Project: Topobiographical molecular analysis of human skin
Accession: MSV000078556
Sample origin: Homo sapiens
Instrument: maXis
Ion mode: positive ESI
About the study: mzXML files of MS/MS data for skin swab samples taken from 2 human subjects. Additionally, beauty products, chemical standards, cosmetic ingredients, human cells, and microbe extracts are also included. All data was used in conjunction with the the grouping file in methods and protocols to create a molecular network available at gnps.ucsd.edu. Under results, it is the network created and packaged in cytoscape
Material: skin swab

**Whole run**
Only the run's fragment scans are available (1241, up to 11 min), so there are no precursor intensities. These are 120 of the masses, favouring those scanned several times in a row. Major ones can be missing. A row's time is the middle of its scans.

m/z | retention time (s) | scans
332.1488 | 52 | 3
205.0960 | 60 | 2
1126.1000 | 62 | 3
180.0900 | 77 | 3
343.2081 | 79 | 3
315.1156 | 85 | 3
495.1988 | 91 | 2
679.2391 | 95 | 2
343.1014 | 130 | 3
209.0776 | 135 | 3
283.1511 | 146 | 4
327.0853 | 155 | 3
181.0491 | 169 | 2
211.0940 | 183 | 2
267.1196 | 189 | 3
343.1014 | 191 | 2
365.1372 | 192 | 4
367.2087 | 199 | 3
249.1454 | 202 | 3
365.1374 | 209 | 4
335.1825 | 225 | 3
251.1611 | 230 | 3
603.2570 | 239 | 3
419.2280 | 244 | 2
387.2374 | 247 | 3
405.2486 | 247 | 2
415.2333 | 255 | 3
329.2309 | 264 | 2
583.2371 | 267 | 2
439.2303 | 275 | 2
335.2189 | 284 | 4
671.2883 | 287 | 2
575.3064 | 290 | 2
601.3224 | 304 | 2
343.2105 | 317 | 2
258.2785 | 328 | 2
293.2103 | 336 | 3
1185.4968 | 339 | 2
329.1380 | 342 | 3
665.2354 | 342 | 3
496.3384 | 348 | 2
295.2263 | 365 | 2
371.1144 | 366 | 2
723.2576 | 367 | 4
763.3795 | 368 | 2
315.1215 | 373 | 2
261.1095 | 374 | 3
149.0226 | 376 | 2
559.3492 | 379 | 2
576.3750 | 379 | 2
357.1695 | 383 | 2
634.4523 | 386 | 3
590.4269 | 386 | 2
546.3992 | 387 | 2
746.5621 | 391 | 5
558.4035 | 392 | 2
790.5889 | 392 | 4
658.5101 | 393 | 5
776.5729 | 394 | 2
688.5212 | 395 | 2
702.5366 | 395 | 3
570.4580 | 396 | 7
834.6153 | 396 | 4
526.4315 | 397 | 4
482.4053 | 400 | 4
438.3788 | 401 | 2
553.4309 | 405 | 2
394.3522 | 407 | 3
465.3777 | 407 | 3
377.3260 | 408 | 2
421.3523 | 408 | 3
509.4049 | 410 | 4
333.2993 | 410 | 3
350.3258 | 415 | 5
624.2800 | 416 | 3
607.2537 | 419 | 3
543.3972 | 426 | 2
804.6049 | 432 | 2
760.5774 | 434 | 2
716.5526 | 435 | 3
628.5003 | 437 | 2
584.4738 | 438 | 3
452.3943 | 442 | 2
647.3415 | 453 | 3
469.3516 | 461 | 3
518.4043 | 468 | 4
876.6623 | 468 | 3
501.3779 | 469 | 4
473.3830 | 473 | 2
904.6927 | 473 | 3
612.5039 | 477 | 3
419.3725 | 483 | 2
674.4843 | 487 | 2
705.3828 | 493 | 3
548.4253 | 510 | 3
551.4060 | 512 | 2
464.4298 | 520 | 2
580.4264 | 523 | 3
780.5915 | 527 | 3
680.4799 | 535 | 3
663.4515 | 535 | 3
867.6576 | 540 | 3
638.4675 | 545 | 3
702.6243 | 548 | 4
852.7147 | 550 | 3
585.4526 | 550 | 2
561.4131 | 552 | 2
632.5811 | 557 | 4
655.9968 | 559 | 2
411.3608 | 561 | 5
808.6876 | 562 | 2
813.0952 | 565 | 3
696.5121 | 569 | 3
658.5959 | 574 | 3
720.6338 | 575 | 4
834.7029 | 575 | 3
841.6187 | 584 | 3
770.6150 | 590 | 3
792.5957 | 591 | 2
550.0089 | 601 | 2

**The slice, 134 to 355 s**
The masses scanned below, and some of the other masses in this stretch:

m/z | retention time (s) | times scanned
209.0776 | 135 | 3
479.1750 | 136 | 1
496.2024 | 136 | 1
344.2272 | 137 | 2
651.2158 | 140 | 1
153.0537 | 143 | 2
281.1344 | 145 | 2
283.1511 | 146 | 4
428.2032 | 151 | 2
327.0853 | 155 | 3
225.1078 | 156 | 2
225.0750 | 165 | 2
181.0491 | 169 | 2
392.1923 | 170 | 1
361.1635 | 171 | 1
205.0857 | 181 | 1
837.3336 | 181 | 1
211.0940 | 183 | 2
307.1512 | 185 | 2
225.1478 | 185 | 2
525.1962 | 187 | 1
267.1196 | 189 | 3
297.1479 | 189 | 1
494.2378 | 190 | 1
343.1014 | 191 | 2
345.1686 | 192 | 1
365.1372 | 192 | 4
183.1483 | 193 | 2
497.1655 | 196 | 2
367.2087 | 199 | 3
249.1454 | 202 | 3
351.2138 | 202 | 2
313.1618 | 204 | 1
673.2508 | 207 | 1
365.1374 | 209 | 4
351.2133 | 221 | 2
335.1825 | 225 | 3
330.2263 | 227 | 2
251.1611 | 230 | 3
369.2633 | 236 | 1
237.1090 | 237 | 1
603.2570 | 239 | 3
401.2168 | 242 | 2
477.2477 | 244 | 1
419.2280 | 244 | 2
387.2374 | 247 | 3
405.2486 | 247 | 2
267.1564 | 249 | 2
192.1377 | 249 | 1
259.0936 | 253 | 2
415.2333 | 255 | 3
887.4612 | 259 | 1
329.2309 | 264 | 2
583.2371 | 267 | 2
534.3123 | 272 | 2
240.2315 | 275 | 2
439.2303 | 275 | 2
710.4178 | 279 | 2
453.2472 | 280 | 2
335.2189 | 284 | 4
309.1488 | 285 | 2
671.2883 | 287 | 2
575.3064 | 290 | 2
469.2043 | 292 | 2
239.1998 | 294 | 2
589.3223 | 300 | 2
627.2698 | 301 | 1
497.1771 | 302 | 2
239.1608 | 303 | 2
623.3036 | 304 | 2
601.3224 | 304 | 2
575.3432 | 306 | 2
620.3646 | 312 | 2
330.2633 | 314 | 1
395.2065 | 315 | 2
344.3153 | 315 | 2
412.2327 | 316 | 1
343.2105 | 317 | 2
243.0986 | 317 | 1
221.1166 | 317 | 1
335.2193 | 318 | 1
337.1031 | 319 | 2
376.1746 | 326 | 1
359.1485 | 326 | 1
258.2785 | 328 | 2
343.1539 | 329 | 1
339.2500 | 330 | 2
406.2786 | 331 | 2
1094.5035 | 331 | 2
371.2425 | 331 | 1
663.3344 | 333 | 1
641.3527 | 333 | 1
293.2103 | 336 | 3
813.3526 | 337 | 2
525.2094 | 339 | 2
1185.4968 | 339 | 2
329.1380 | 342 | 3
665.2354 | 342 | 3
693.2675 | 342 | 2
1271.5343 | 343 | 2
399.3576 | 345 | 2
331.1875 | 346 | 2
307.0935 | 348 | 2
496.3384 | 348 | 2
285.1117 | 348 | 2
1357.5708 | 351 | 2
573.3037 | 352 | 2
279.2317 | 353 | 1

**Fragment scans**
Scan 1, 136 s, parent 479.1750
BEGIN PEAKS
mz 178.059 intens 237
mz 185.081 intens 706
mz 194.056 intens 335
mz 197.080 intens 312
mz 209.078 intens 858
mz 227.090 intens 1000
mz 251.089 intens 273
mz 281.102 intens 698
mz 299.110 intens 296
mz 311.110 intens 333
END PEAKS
Likely Kelampayoside A, COc1cc(OC2OC(COC3OCC(O)(CO)C3O)C(O)C(O)C2O)cc(OC)c1OC or a close isomer (C20H30O13, [M+H]+). Class: Organooxygen compounds.
Structure candidates for C20H30O13 [M+H]+, most likely first: Kelampayoside A, COc1cc(OC2OC(COC3OCC(O)(CO)C3O)C(O)C(O)C2O)cc(OC)c1OC 0.24; COc1cc(OC2OC(COC3OCC(O)C(O)C3O)C(O)C(O)C2O)cc(OC)c1OC 0.03; something else 0.73
Peak assignments: 311.110 C15H19O7+; 299.110 C14H19O7+; 281.102 C14H17O6+; 251.089 C13H15O5+; 227.090 C11H15O5+; 209.078 C11H13O4+; 197.080 C10H13O4+; 185.081 C9H13O4+

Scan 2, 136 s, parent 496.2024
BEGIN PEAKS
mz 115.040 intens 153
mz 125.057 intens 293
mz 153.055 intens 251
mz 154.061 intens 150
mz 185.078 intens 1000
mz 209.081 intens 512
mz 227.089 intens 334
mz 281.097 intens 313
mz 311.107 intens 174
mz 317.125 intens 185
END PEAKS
Comes out with scan 1, and together they fit one molecule, C20H30O13, as [M+H]+ there and [M+NH4]+ here. So this ion is probably C20H34NO13+.
Structure candidates for C20H30O13 [M+NH4]+, most likely first: COc1cc(OC2OC(COC3OCC(O)C(O)C3O)C(O)C(O)C2O)cc(OC)c1OC 0.14; Kelampayoside A, COc1cc(OC2OC(COC3OCC(O)(CO)C3O)C(O)C(O)C2O)cc(OC)c1OC 0.12; something else 0.74
Peak assignments: 227.089 C11H15O5+; 209.081 C11H13O4+; 185.078 C9H13O4+; 153.055 C8H9O3+; 125.057 C7H9O2+; 115.040 C5H7O3+

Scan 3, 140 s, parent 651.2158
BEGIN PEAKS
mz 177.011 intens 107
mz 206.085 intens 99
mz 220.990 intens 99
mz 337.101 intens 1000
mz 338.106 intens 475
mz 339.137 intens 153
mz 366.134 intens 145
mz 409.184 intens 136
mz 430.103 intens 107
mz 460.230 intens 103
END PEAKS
Tentative composition C36H36NaO10+. This scan alone may not settle the call.

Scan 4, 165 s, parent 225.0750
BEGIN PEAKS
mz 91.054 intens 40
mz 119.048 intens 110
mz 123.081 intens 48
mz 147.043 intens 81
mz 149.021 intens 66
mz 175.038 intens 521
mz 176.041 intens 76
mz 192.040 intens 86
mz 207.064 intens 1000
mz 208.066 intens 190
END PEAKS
Sinapic acid, COc1cc(C=CC(=O)O)cc(OC)c1O; C11H12O5, [M+H]+. No standard was run. Class: Cinnamic acids and derivatives.
Structure candidates for C11H12O5 [M+H]+, most likely first: Sinapic acid, COc1cc(C=CC(=O)O)cc(OC)c1O 0.90; something else 0.10
Peak assignments: 207.064 C11H11O4+ (H2O lost); 175.038 C10H7O3+; 147.043 C9H7O2+ coumaroyl acylium; 123.081 C8H11O+; 119.048 C8H7O+

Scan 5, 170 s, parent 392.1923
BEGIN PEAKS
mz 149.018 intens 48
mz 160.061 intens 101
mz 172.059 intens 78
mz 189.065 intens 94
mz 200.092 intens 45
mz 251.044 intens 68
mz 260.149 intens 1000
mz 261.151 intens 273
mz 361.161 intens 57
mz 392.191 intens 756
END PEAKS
Ion C18H26N5O5+, likely [M+H]+ of C18H25N5O5; structure open.
Structure candidates for C18H25N5O5 [M+H]+, most likely first: CCCCCC(O)c1cnc2c3ncn(C4OC(CO)C(O)C4O)c3ncn12 (in silico) 0.19; CCCCCC(O)C#Cc1nc(N)c2ncn(C3OC(CO)C(O)C3O)c2n1 0.12; something else 0.69
Peak assignments: 392.191 precursor; 260.149 C13H18N5O+; 189.065 C10H9N2O2+; 149.018 C3H5N2O5+

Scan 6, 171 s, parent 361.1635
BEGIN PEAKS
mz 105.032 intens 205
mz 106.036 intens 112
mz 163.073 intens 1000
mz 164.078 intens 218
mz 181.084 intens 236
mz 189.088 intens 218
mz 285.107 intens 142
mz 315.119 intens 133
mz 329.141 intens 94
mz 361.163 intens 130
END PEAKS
Ion formula C20H25O6+; adduct and structure open.
Peak assignments: 361.163 precursor; 315.119 C18H19O5+ (C2H6O lost); 285.107 C17H17O4+ (C3H8O2 lost); 189.088 C12H13O2+; 181.084 C10H13O3+; 163.073 C10H11O2+; 105.032 C7H5O+

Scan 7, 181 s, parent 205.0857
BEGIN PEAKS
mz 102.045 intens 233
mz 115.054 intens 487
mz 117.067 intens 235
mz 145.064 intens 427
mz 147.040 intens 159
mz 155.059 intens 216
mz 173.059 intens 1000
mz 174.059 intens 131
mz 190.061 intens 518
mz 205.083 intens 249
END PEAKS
Ion formula C12H13O3+; adduct and structure open.
Peak assignments: 205.083 precursor; 173.059 C11H9O2+ (CH4O lost); 145.064 C10H9O+ (C2H4O2 lost); 117.067 C9H9+ (C3H4O3 lost); 115.054 C9H7+ (C3H6O3 lost)

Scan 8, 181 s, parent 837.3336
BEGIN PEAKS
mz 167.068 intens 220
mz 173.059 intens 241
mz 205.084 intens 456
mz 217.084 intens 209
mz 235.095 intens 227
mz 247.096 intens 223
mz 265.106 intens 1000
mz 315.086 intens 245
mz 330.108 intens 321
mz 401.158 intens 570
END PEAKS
Ion formula C44H53O16+; adduct and structure open.
Peak assignments: 401.158 C22H25O7+; 315.086 C17H15O6+; 265.106 C14H17O5+; 247.096 C14H15O4+; 235.095 C13H15O4+; 217.084 C13H13O3+; 205.084 C12H13O3+; 173.059 C11H9O2+; 167.068 C9H11O3+

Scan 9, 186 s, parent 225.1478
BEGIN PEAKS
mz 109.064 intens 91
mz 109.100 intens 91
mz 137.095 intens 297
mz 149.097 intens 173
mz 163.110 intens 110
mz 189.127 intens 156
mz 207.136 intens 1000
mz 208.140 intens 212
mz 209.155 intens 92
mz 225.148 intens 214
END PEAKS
Ion C13H21O3+, likely [M+H]+ of C13H20O3; structure open.
Peak assignments: 225.148 precursor; 207.136 C13H19O2+ (H2O lost); 189.127 C13H17O+ (2 H2O lost); 163.110 C11H15O+ (C2H6O2 lost); 149.097 C10H13O+ (C3H8O2 lost); 137.095 C9H13O+ (C4H8O2 lost); 109.100 C8H13+; 109.064 C7H9O+

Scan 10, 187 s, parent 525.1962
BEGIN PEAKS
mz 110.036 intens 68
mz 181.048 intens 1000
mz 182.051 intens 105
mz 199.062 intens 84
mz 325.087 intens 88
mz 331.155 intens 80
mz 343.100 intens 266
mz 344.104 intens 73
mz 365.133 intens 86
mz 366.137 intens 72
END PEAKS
Tentative composition C25H33O12+.
Peak assignments: 365.133 C22H21O5+; 343.100 C15H19O9+; 325.087 C15H17O8+; 181.048 C9H9O4+

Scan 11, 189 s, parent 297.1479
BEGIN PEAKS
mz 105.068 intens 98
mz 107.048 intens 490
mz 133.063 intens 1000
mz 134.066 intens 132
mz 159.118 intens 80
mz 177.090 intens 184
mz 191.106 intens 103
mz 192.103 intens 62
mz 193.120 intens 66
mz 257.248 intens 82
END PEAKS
Ion formula C19H21O3+; adduct and structure open. Possibly formed in the source.
Peak assignments: 193.120 C12H17O2+; 191.106 C12H15O2+; 177.090 C11H13O2+; 133.063 C9H9O+; 107.048 C7H7O+; 105.068 C8H9+

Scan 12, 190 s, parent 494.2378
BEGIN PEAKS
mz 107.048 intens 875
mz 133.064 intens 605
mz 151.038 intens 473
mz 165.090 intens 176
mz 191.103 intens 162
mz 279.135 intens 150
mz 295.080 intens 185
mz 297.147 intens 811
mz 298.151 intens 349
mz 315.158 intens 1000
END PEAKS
Ion formula C25H36NO9+; adduct and structure open. Class: Diarylheptanoids.
Peak assignments: 315.158 C19H23O4+; 297.147 C19H21O3+; 295.080 C14H15O7+; 165.090 C10H13O2+; 151.038 C8H7O3+; 133.064 C9H9O+; 107.048 C7H7O+

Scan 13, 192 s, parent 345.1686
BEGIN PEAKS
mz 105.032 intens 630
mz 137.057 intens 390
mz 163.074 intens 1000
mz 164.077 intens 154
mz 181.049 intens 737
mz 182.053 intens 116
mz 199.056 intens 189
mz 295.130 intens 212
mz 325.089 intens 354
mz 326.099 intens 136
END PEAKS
Ion formula C20H25O5+; adduct and structure open.
Structure candidates for C20H24O5 [M+H]+, most likely first: 1-[1-(phenoxymethoxy)propan-2-yloxy]propan-2-yl benzoate, CC(COCOc1ccccc1)OCC(C)OC(=O)c1ccccc1 0.15; something else 0.85
Peak assignments: 295.130 C19H19O3+; 181.049 C9H9O4+; 163.074 C10H11O2+; 137.057 C8H9O2+; 105.032 C7H5O+

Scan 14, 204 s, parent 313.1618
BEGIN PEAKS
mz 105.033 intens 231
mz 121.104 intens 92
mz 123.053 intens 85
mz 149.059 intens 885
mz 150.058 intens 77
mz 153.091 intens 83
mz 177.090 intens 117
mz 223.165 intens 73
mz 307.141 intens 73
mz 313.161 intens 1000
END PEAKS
Ion C14H26NaO6+, likely [M+Na]+ of C14H26O6; structure open. Another ion of the same compound would help confirm this.
Peak assignments: 313.161 precursor; 223.165 C12H24NaO2+ (C2H2O4 lost); 177.090 C11H13O2+; 153.091 C9H13O2+; 149.059 C9H9O2+; 105.033 C7H5O+

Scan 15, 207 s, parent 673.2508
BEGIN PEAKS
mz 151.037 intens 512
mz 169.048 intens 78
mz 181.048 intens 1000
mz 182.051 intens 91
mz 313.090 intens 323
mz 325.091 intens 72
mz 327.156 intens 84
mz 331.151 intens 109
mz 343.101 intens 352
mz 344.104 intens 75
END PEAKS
Ion C34H41O14+, likely [M+H]+ of C34H40O14; structure open.
Peak assignments: 343.101 C15H19O9+; 331.151 C19H23O5+; 327.156 C20H23O4+; 325.091 C15H17O8+; 313.090 C14H17O8+; 181.048 C9H9O4+; 169.048 C8H9O4+; 151.037 C8H7O3+

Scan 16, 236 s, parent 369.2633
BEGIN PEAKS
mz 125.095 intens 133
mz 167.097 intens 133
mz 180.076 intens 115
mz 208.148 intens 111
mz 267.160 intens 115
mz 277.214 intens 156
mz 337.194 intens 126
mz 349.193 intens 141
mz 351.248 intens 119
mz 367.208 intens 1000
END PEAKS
Tentative composition C21H37O5+. Some main peaks are unassigned, so the spectrum may be mixed.

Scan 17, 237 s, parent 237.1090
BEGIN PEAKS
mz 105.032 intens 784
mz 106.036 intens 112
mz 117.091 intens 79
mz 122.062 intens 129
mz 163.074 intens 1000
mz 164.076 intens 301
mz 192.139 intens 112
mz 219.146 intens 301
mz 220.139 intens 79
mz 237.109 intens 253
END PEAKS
Ion formula C11H18NaO4+; adduct and structure open. Another ion of the same compound would help confirm this.
Peak assignments: 237.109 precursor; 117.091 C6H13O2+

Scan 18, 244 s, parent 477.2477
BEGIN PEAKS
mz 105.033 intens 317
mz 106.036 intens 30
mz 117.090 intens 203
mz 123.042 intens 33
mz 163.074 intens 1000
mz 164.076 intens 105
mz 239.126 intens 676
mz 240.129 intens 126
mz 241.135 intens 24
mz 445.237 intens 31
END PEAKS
Ion formula C26H37O8+; adduct and structure open.
Peak assignments: 239.126 C13H19O4+; 163.074 C10H11O2+; 117.090 C6H13O2+; 105.033 C7H5O+

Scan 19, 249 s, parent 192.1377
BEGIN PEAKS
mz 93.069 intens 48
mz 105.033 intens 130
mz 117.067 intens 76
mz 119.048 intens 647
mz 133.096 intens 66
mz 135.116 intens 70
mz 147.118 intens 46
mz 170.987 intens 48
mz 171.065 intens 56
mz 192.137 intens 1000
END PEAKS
Ion formula C12H18NO+; adduct and structure open.
Peak assignments: 192.137 precursor; 135.116 C10H15+ (C2H3NO lost); 119.048 C8H7O+ (C4H11N lost); 105.033 C7H5O+ (C5H13N lost); 93.069 C7H9+ (C5H9NO lost)

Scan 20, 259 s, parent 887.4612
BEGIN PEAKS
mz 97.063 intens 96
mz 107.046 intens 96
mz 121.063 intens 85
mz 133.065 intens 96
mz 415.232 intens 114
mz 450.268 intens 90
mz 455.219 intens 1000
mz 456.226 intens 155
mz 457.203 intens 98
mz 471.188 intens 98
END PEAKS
Tentative composition C42H72NaO18+.
Peak assignments: 133.065 C9H9O+; 107.046 C5H8NaO+

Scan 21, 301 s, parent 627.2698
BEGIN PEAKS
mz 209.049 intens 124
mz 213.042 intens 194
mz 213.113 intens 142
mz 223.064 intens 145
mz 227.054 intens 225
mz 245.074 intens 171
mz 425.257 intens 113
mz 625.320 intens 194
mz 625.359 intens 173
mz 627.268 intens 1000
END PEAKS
Tentative composition C29H48KO12+. Another ion of the same compound would help confirm this.

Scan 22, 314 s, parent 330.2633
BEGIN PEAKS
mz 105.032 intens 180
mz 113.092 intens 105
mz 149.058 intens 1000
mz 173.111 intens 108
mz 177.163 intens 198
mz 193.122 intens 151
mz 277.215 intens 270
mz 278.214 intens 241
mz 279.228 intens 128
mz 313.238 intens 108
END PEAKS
Tentative composition C18H36NO4+.
Peak assignments: 313.238 C18H33O4+ (NH3 lost); 277.215 C18H29O2+ (2 H2O + NH3 lost); 177.163 C13H21+; 149.058 C9H9O2+; 105.032 C7H5O+

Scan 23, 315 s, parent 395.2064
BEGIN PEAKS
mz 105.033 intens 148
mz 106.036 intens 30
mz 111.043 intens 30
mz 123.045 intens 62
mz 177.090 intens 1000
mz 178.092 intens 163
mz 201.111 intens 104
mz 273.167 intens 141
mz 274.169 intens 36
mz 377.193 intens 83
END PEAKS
Tentative composition C21H31O7+.
Peak assignments: 377.193 C21H29O6+ (H2O lost); 273.167 C14H25O5+; 201.111 C10H17O4+; 177.090 C11H13O2+; 123.045 C7H7O2+; 105.033 C7H5O+

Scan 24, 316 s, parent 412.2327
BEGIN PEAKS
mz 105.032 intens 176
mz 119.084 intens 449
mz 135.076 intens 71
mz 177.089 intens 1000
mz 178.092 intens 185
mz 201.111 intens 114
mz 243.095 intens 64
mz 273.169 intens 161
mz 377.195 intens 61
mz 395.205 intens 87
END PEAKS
Ion C21H34NO7+, likely [M+NH4]+ of C21H30O7; structure open.
Peak assignments: 395.205 C21H31O7+ (NH3 lost); 377.195 C21H29O6+ (H2O + NH3 lost); 273.169 C14H25O5+; 201.111 C10H17O4+; 177.089 C11H13O2+; 119.084 C9H11+; 105.032 C7H5O+

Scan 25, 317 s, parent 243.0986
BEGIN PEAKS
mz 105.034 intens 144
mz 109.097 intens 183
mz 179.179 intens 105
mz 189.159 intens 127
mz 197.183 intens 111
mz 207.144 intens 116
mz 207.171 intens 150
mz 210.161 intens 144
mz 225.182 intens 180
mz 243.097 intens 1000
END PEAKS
Ion formula C13H16NaO3+; adduct and structure open. Another ion of the same compound would help confirm this.

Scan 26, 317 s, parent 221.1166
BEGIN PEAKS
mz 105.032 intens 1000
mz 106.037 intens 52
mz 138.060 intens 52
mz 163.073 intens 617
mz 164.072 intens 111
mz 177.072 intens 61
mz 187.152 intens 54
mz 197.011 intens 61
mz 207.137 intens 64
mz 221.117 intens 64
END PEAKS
Ion formula C13H17O3+; adduct and structure open. This scan alone may not settle the call.
Peak assignments: 221.117 precursor; 163.073 C10H11O2+ (C3H6O lost); 105.032 C7H5O+

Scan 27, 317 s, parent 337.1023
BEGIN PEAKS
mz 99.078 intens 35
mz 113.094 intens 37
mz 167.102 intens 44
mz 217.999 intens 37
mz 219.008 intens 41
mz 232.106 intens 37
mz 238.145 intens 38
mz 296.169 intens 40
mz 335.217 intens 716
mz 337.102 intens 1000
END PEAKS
Tentative composition C18H18NaO5+. Another ion of the same compound would help confirm this.

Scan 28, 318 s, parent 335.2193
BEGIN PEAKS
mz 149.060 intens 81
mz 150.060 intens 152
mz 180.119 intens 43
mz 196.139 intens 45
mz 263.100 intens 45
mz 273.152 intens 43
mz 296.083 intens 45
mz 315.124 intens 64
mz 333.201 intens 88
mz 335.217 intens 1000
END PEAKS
Tentative composition C20H31O4+. This scan alone may not settle the call.

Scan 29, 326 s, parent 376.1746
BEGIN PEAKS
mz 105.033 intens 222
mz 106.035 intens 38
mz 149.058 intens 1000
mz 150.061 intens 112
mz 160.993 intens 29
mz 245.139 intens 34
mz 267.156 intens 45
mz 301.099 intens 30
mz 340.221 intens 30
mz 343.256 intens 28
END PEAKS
[M+NH4]+ of C20H22O6, probably Triethylene glycol dibenzoate, O=C(OCCOCCOCCOC(=O)c1ccccc1)c1ccccc1. This scan alone may not settle the call.
Structure candidates for C20H22O6 [M+NH4]+, most likely first: Triethylene glycol dibenzoate, O=C(OCCOCCOCCOC(=O)c1ccccc1)c1ccccc1 0.82; something else 0.18
Peak assignments: 267.156 C15H23O4+; 149.058 C9H9O2+; 105.033 C7H5O+ benzoyl

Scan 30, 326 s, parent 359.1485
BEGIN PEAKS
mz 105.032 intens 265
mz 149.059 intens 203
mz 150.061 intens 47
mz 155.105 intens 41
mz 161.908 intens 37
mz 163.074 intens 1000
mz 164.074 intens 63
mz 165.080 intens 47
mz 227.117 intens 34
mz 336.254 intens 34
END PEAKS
Appears at about the same time as scan 29, and the two masses fit one molecule, C20H22O6, as [M+NH4]+ there and [M+H]+ here. The ion is then C20H23O6+.
Peak assignments: 163.074 C10H11O2+; 155.105 C9H15O2+; 149.059 C9H9O2+; 105.032 C7H5O+

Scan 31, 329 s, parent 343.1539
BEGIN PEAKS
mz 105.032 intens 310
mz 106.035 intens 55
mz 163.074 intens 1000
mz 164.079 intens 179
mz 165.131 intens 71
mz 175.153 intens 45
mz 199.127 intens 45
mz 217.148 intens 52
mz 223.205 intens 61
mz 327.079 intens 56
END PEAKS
[M+H]+ of C20H22O5; best candidate, uncertain: Di(propylene glycol) dibenzoate, CC(COCC(C)OC(=O)c1ccccc1)OC(=O)c1ccccc1.
Structure candidates for C20H22O5 [M+H]+, most likely first: Di(propylene glycol) dibenzoate, CC(COCC(C)OC(=O)c1ccccc1)OC(=O)c1ccccc1 0.52; 2-(2-benzoyloxypropoxy)propyl benzoate, CC(COC(=O)c1ccccc1)OCC(C)OC(=O)c1ccccc1 0.08; 3-(3-benzoyloxypropoxy)propyl benzoate, O=C(OCCCOCCCOC(=O)c1ccccc1)c1ccccc1 0.07; something else 0.33
Peak assignments: 163.074 C10H11O2+; 105.032 C7H5O+

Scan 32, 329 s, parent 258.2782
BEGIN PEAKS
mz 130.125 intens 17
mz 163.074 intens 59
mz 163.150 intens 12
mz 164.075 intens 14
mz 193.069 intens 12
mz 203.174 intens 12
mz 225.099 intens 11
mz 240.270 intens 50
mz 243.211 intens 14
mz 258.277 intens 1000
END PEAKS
Tentative composition C16H36NO+. This scan alone may not settle the call.

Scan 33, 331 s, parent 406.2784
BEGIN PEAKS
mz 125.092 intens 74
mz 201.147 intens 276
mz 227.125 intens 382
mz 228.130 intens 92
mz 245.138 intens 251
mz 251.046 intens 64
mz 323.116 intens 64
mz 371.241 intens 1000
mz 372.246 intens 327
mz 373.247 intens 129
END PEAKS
Tentative composition C20H40NO7+. Another ion of the same compound would help confirm this.
Peak assignments: 371.241 C20H35O6+ (H2O + NH3 lost); 245.138 C12H21O5+; 201.147 C11H21O3+

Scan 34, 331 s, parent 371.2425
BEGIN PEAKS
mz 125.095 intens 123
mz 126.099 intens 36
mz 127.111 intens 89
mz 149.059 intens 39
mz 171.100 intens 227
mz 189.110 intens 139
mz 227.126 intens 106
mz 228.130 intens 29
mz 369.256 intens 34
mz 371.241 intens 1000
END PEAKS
Tentative composition C20H35O6+. This scan alone may not settle the call.
Peak assignments: 371.241 precursor; 227.126 C12H19O4+; 189.110 C9H17O4+; 171.100 C9H15O3+; 149.059 C9H9O2+; 127.111 C8H15O+; 125.095 C8H13O+

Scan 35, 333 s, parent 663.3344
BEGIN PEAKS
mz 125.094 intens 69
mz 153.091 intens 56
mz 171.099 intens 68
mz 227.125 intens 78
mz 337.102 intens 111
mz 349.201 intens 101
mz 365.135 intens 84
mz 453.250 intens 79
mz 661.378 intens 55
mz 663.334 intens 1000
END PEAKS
Ion C33H52NaO12+, likely [M+Na]+ of C33H52O12; structure open. Another ion of the same compound would help confirm this.
Peak assignments: 663.334 precursor; 453.250 C24H37O8+; 153.091 C9H13O2+

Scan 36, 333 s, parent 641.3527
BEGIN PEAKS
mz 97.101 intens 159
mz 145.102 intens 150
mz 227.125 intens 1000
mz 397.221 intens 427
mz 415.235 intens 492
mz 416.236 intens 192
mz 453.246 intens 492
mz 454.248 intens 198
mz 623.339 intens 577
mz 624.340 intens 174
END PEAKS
Comes out with scan 35, and the two masses fit one molecule, C33H52O12, as [M+Na]+ there and [M+H]+ here. So this ion is probably C33H53O12+.
Peak assignments: 623.339 C33H51O11+ (H2O lost); 453.246 C24H37O8+; 415.235 C21H35O8+; 397.221 C21H33O7+; 227.125 C12H19O4+; 145.102 C11H13+; 97.101 C7H13+

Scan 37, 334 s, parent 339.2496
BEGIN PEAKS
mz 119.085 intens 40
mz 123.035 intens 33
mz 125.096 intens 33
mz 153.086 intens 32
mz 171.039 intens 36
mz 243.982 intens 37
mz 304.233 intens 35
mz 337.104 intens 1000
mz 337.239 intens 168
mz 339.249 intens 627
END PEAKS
Tentative composition C18H36NaO4+. This scan alone may not settle the call. Some main peaks are unassigned, so the spectrum may be mixed.

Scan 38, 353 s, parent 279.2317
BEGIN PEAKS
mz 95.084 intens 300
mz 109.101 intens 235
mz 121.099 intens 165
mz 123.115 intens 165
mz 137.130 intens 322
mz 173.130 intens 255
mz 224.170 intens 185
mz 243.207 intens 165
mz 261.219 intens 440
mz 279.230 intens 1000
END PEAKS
Ion formula C18H31O2+; adduct and structure open.
Peak assignments: 279.230 precursor; 261.219 C18H29O+ (H2O lost); 243.207 C18H27+ (2 H2O lost); 137.130 C10H17+; 123.115 C9H15+; 121.099 C9H13+; 109.101 C8H13+; 95.084 C7H11+

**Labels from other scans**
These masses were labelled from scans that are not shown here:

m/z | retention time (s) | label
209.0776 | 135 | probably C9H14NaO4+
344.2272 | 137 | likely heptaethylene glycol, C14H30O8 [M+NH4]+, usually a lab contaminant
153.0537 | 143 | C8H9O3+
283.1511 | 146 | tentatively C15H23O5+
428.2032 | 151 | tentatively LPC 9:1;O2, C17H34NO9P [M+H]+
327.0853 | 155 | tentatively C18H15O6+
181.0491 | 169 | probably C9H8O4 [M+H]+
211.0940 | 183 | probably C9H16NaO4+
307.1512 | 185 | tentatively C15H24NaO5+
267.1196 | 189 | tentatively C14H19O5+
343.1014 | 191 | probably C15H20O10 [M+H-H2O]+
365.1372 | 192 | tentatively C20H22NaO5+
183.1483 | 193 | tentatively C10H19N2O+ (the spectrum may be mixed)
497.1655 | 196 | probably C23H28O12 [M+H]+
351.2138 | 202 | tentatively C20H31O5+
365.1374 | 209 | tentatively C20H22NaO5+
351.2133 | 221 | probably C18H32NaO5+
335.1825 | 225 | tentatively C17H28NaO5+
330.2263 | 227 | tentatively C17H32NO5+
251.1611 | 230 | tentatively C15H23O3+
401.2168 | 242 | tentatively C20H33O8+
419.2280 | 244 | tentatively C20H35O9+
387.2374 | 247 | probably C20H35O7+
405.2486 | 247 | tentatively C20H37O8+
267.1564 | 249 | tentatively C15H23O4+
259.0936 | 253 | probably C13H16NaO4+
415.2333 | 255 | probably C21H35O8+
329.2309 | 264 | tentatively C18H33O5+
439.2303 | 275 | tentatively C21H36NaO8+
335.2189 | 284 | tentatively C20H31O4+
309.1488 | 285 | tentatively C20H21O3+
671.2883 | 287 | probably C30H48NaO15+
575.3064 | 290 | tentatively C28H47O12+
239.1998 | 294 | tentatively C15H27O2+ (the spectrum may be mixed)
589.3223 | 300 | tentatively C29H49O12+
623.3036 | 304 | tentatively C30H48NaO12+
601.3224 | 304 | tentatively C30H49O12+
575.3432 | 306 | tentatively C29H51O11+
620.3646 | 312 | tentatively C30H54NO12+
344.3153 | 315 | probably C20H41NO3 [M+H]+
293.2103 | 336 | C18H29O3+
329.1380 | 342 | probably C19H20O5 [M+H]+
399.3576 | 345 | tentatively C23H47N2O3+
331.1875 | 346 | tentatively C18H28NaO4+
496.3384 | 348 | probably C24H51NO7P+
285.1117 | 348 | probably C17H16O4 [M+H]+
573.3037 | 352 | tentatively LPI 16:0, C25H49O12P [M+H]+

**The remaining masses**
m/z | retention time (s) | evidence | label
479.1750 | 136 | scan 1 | likely Kelampayoside A or an isomer, C20H30O13 [M+H]+
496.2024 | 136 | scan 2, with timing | probably [M+NH4]+ of the molecule that gives 479.1750 (likely Kelampayoside A or an isomer)
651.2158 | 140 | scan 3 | tentatively C36H36NaO10+
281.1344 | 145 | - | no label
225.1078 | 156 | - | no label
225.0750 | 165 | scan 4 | Sinapic acid, C11H12O5 [M+H]+
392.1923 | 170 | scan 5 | probably C18H25N5O5 [M+H]+
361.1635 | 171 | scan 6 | C20H25O6+
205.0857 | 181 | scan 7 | C12H13O3+
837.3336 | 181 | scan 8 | C44H53O16+
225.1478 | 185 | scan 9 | probably C13H20O3 [M+H]+
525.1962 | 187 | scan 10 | tentatively C25H33O12+
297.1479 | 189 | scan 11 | C19H21O3+
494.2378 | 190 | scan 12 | C25H36NO9+
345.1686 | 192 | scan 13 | C20H25O5+
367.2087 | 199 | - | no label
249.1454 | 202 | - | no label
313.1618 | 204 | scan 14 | probably C14H26O6 [M+Na]+
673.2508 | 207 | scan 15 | probably C34H40O14 [M+H]+
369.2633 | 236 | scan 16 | tentatively C21H37O5+ (the spectrum may be mixed)
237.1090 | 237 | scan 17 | probably C11H18NaO4+
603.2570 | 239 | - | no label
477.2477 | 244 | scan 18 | C26H37O8+
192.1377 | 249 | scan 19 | C12H18NO+
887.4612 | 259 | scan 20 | tentatively C42H72NaO18+
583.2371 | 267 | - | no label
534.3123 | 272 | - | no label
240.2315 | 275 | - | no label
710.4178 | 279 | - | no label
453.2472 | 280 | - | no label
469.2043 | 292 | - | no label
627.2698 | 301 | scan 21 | tentatively C29H48KO12+
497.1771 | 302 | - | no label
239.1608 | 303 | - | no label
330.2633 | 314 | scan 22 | tentatively C18H36NO4+
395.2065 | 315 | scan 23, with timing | probably [M+H]+ of the molecule that gives 412.2327 (C21H30O7)
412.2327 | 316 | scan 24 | probably C21H30O7 [M+NH4]+
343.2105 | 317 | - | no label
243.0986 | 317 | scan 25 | probably C13H16NaO3+
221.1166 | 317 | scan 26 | probably C13H17O3+
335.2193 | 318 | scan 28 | tentatively C20H31O4+
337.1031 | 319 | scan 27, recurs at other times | tentatively C18H18NaO5+ (perhaps background, or a peak's tail)
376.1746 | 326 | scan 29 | likely Triethylene glycol dibenzoate, C20H22O6 [M+NH4]+, usually a lab contaminant
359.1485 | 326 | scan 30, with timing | probably [M+H]+ of the molecule that gives 376.1746 (likely Triethylene glycol dibenzoate), usually a lab contaminant
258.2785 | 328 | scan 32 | tentatively C16H36NO+
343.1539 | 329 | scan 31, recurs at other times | tentatively Di(propylene glycol) dibenzoate, C20H22O5 [M+H]+, usually a lab contaminant (perhaps background, or a peak's tail)
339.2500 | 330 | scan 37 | tentatively C18H36NaO4+ (the spectrum may be mixed)
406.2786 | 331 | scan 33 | tentatively C20H40NO7+
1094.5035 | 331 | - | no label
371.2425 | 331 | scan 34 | tentatively C20H35O6+
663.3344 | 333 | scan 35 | probably C33H52O12 [M+Na]+
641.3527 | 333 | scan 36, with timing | probably [M+H]+ of the molecule that gives 663.3344 (C33H52O12)
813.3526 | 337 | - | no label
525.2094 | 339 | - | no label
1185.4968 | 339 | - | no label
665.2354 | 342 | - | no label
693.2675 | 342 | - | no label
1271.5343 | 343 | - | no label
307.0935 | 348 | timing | probably [M+Na]+ of the molecule that gives 285.1117 (C17H16O4)
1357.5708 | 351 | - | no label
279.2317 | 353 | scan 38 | C18H31O2+

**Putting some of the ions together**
- At 136 s, 2 masses probably come from one molecule, likely Kelampayoside A or an isomer (C20H30O13): 479.1750 [M+H]+ and 496.2024 [M+NH4]+.
- At 316 s, 2 masses probably come from one molecule, C21H30O7: 412.2327 [M+NH4]+ and 395.2065 [M+H]+.
- At 326 s, 2 masses probably come from one molecule, likely Triethylene glycol dibenzoate (C20H22O6), usually a lab contaminant: 376.1746 [M+NH4]+ and 359.1485 [M+H]+.
- At 333 s, 2 masses probably come from one molecule, C33H52O12: 663.3344 [M+Na]+ and 641.3527 [M+H]+.
- At 348 s, 2 masses probably come from one molecule, C17H16O4: 285.1117 [M+H]+ and 307.0935 [M+Na]+.